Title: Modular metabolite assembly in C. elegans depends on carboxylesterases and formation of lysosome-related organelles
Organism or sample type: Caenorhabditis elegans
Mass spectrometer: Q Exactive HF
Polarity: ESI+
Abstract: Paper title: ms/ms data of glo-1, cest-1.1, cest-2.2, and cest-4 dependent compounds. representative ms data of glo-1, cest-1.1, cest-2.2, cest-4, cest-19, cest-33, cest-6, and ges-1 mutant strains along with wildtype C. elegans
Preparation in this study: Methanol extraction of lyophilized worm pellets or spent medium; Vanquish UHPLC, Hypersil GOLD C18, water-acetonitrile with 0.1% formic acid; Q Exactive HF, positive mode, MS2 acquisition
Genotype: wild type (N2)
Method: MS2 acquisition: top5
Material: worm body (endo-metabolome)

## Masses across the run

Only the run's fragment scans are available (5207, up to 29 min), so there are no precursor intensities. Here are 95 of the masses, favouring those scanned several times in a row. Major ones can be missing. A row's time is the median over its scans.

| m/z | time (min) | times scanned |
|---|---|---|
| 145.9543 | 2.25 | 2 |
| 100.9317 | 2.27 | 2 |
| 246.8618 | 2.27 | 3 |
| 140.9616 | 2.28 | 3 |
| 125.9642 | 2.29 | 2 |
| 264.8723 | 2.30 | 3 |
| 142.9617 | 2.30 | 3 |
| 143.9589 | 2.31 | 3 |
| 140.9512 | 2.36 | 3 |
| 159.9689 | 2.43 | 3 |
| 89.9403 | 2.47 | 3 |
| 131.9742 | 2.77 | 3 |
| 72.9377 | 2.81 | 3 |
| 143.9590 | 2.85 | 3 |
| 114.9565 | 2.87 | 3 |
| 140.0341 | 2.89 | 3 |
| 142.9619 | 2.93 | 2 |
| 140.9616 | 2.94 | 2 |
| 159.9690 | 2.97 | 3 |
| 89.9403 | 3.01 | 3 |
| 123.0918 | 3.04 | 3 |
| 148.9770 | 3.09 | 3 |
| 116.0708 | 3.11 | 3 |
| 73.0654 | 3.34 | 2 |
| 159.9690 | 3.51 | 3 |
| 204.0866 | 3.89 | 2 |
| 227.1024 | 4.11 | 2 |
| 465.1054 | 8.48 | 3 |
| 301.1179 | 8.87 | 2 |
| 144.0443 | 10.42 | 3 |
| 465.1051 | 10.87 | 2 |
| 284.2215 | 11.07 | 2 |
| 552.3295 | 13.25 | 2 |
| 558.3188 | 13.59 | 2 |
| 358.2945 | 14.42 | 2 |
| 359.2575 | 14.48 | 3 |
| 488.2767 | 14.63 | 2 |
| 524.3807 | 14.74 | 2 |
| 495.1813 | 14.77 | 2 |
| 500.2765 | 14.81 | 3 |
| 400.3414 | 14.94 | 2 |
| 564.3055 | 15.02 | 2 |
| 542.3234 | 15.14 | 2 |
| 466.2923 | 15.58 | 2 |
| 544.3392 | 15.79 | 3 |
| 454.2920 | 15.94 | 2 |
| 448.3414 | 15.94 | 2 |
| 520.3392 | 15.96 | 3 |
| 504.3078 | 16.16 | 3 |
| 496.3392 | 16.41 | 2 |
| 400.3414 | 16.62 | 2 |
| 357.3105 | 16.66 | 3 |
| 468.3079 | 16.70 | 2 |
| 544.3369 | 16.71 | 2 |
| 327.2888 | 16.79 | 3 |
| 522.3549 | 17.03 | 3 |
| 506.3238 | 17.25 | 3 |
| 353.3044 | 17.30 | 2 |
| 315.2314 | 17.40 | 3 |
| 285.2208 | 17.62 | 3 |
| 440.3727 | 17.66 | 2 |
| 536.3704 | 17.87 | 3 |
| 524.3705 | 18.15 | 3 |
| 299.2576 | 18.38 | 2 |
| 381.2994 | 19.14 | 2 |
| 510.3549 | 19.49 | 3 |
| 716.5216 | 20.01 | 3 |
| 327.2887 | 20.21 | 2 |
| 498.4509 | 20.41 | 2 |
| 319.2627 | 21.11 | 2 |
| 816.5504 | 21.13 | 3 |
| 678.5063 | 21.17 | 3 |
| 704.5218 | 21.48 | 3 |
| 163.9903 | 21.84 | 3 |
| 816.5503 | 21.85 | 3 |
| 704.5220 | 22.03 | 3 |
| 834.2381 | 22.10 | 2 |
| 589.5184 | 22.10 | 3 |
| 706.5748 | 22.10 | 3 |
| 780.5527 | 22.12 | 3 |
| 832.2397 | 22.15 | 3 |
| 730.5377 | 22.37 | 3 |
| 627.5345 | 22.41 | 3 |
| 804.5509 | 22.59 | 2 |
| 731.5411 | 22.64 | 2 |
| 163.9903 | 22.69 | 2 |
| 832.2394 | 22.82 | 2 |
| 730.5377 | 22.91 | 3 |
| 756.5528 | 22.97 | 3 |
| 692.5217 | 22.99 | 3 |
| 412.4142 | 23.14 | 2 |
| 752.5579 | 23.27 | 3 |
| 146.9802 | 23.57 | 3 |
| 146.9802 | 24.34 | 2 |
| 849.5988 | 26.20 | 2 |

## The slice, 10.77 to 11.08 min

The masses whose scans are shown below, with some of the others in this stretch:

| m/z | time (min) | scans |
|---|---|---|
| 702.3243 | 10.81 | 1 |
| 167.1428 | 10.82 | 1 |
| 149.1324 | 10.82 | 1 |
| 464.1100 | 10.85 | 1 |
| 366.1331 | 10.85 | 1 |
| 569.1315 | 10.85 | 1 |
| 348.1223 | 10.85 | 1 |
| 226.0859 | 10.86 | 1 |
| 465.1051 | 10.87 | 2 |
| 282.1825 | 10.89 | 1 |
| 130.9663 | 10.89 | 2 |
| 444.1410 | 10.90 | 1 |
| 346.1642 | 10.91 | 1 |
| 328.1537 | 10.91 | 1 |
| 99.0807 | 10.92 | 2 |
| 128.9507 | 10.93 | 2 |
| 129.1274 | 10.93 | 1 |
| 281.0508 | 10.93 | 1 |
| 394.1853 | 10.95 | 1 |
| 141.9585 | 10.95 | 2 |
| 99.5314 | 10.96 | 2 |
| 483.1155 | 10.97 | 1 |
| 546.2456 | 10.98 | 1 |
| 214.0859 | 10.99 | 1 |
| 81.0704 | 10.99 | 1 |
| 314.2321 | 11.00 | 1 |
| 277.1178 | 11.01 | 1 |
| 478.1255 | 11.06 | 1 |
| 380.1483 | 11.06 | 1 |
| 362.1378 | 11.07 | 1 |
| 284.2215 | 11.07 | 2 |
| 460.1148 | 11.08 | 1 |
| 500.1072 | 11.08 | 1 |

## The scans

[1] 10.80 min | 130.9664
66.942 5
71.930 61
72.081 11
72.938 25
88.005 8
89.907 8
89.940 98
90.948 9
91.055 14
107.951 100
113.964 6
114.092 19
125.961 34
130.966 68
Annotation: Likely inorganic or metal-containing ion. Estimated probability 0.80.

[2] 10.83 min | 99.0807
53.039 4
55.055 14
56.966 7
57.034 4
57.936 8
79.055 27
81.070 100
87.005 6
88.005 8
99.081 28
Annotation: Likely formula C6H10O ([M+H]+, ion C6H11O+). Estimated probability 0.79.
Assigned peaks:
  m/z 53.039 C4H5+
  m/z 55.055 C4H7+
  m/z 57.034 C3H5O+
  m/z 81.070 C6H9+
  m/z 99.081 C6H11O+ precursor
Chance of each structure for C6H10O [M+H]+:
  Cyclohexanone, O=C1CCCCC1: 0.10
  other: 0.90

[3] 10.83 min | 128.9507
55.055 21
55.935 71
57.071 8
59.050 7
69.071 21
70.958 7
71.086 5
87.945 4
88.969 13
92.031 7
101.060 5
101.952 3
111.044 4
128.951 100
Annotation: Not annotated.

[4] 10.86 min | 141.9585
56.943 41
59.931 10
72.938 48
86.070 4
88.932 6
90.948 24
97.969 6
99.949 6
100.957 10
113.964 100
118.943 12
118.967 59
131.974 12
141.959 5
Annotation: Likely inorganic or metal-containing ion. Estimated probability 0.80.

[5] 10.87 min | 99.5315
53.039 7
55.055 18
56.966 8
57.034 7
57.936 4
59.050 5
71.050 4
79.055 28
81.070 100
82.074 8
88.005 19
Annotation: No confident match or formula.

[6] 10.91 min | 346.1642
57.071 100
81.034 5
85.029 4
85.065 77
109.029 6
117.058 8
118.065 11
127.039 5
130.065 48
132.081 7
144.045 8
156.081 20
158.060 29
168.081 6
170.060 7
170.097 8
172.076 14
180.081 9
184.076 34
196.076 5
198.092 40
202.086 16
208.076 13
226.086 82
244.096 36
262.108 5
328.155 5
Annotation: Low-mass fragments fit 170.097 C12H12N+, 158.060 C10H8NO+, 132.081 C9H10N+, 130.065 C9H8N+, 118.065 C8H8N+, 109.029 C6H5O2+, 85.065 C5H9O+, 81.034 C5H5O+.

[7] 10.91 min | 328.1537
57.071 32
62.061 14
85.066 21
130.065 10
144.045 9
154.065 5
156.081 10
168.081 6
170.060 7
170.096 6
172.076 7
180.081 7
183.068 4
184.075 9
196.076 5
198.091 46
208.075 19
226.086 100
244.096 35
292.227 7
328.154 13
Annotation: Best ion formula, uncertain: C19H22NO4+. Estimated probability 0.73.
Assigned peaks:
  m/z 57.071 C4H9+
  m/z 62.061 C2H8NO+
  m/z 85.066 C5H9O+
  m/z 130.065 C9H8N+
  m/z 144.045 C9H6NO+
  m/z 154.065 C11H8N+
  m/z 156.081 C11H10N+
  m/z 168.081 C12H10N+
  m/z 170.096 C12H12N+
  m/z 172.076 C11H10NO+
  m/z 180.081 C13H10N+
  m/z 196.076 C13H10NO+
  m/z 198.091 C13H12NO+
  m/z 208.075 C11H12O4+•
  m/z 226.086 C14H12NO2+
  m/z 328.154 C19H22NO4+ precursor

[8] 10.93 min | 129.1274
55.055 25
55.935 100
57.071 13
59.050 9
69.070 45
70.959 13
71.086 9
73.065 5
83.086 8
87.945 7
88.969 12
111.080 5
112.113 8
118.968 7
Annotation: Likely formula C8H16O ([M+H]+, ion C8H17O+).

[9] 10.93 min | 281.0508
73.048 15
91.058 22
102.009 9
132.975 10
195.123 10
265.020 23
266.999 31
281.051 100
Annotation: Likely siloxane background ion. Estimated probability 0.95.

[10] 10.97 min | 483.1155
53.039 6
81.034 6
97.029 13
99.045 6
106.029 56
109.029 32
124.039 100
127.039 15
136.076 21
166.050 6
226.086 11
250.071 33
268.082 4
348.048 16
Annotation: Low-mass fragments fit 127.039 C6H7O3+, 124.039 C6H6NO2+, 109.029 C6H5O2+, 99.045 C5H7O2+, 97.029 C5H5O2+, 81.034 C5H5O+.

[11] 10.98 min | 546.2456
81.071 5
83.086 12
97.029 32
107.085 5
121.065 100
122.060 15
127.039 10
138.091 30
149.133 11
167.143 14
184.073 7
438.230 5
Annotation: [M+H]+ of C25H40NO10P; a weak lead is CCCCCCCCC=CC(=O)OC1C(Oc2ccc(CCN)cc2)OC(CO)C(O)C1OP(=O)(O)O or something close to it. Estimated probability 0.52.
Assigned peaks:
  m/z 81.071 C6H9+
  m/z 83.086 C6H11+
  m/z 97.029 C5H5O2+
  m/z 107.085 C8H11+
  m/z 121.065 C8H9O+
  m/z 122.060 C7H8NO+
  m/z 127.039 C6H7O3+
  m/z 138.091 C8H12NO+
  m/z 149.133 C11H17+
  m/z 167.143 C11H19O+
  m/z 184.073 C5H15NO4P+
Chance of each structure for C25H40NO10P [M+H]+:
  CCCCCCCCC=CC(=O)OC1C(Oc2ccc(CCN)cc2)OC(CO)C(O)C1OP(=O)(O)O: 0.36
  other: 0.64

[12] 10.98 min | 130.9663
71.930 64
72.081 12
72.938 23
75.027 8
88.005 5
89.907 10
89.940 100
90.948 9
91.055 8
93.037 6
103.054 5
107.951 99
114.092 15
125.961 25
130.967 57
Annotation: Likely inorganic or metal-containing ion. Estimated probability 0.80.

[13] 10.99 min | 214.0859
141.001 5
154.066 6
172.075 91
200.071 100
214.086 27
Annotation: Likely formula C13H11NO2 ([M+H]+, ion C13H12NO2+). Estimated probability 0.99.
Assigned peaks:
  m/z 154.066 C11H8N+
  m/z 172.075 C11H10NO+
  m/z 200.071 C12H10NO2+
  m/z 214.086 C13H12NO2+ precursor
Chance of each structure for C13H11NO2 [M+H]+:
  methyl 5-phenylpyridine-2-carboxylate, COC(=O)c1ccc(-c2ccccc2)cn1: 0.13
  methyl 4-phenylpyridine-2-carboxylate, COC(=O)c1cc(-c2ccccc2)ccn1: 0.07
  methyl (4E)-4-benzylidenepyrrole-2-carboxylate, COC(=O)C1=CC(=Cc2ccccc2)C=N1: 0.04
  other: 0.76

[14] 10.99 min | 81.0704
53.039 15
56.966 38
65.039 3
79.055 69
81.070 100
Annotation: Precursor loses C2H4 to 53.039. Low-mass fragments fit 79.055 C6H7+.

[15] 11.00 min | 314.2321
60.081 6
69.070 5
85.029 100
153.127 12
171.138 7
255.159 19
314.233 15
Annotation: C17H32NO4, seen as [M]+: CAR 10:1. The chain is known only by its carbons and double bonds.
Assigned peaks:
  m/z 60.081 C3H10N+
  m/z 85.029 C4H5O2+
  m/z 153.127 C10H17O+
  m/z 255.159 C14H23O4+
  m/z 314.233 C17H32NO4+ precursor

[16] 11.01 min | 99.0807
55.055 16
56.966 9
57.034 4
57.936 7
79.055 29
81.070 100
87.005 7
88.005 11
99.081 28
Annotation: Likely formula C6H10O ([M+H]+, ion C6H11O+). Estimated probability 0.79.
Assigned peaks:
  m/z 55.055 C4H7+
  m/z 57.034 C3H5O+
  m/z 81.070 C6H9+
  m/z 99.081 C6H11O+ precursor
Chance of each structure for C6H10O [M+H]+:
  Cyclohexanone, O=C1CCCCC1: 0.10
  other: 0.90

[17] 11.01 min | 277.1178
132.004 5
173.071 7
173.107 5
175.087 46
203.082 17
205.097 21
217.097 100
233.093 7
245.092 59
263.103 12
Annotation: Likely formula C14H16N2O4 ([M+H]+, ion C14H17N2O4+). Estimated probability 0.90.
Assigned peaks:
  m/z 173.071 C10H9N2O+
  m/z 173.107 C11H13N2+
  m/z 175.087 C10H11N2O+
  m/z 203.082 C11H11N2O2+
  m/z 205.097 C11H13N2O2+
  m/z 217.097 C12H13N2O2+
  m/z 233.093 C12H13N2O3+
  m/z 263.103 C13H15N2O4+

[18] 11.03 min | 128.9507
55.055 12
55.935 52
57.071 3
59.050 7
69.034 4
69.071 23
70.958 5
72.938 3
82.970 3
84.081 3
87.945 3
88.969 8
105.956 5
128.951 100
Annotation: Unassigned.

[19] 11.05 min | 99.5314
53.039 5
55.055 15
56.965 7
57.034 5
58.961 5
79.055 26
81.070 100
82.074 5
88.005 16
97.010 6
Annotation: Unknown.

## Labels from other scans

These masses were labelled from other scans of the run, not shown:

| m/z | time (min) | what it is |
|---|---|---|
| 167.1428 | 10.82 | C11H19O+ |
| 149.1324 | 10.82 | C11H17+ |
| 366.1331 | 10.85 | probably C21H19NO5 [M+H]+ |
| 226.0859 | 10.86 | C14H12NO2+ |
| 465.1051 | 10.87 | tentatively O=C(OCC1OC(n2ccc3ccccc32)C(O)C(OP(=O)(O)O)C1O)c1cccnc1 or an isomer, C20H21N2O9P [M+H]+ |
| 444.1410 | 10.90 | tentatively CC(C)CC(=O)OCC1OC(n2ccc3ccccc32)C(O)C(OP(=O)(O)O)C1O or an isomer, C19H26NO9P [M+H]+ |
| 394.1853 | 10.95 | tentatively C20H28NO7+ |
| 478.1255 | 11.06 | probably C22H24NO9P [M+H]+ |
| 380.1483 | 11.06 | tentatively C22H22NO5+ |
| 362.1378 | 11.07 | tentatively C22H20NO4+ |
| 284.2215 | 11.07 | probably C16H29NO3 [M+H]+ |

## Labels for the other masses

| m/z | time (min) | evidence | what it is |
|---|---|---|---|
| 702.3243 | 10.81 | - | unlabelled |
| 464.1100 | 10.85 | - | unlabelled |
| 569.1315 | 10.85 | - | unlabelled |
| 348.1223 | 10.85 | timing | probably [M+H-H2O]+ of the molecule that gives 366.1331 (C21H19NO5) |
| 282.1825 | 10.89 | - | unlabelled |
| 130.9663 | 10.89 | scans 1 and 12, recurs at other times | probably an inorganic or metal-containing ion (perhaps background, or a peak's tail) |
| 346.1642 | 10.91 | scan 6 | unlabelled |
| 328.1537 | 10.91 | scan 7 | tentatively C19H22NO4+ |
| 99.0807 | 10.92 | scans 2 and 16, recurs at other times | probably C6H10O [M+H]+ (perhaps background, or a peak's tail) |
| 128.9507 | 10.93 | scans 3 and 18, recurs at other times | unlabelled (perhaps background, or a peak's tail) |
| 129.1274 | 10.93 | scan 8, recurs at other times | probably C8H16O [M+H]+ (perhaps background, or a peak's tail) |
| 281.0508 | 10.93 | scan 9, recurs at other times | probably a siloxane background ion (perhaps background, or a peak's tail) |
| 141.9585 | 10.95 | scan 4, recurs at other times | probably an inorganic or metal-containing ion (perhaps background, or a peak's tail) |
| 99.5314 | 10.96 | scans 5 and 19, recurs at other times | unlabelled (perhaps background, or a peak's tail) |
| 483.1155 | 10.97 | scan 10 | unlabelled |
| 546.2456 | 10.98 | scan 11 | tentatively CCCCCCCCC=CC(=O)OC1C(Oc2ccc(CCN)cc2)OC(CO)C(O)C1OP(=O)(O)O or an isomer, C25H40NO10P [M+H]+ |
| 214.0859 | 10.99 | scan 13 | probably C13H11NO2 [M+H]+ |
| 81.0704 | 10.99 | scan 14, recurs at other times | unlabelled (perhaps background, or a peak's tail) |
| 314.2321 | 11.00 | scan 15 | putatively CAR 10:1, C17H32NO4 [M]+ |
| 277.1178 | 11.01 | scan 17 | probably C14H16N2O4 [M+H]+ |
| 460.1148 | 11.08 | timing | probably [M+H-H2O]+ of the molecule that gives 478.1255 (C22H24NO9P) |
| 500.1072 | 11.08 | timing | probably [M+Na]+ of the molecule that gives 478.1255 (C22H24NO9P) |

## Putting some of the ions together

- At 10.85 min, 2 masses probably come from one molecule, C21H19NO5: 366.1331 [M+H]+ and 348.1223 [M+H-H2O]+.
- At 11.06 min, 3 masses probably come from one molecule, C22H24NO9P: 478.1255 [M+H]+, 500.1072 [M+Na]+ and 460.1148 [M+H-H2O]+.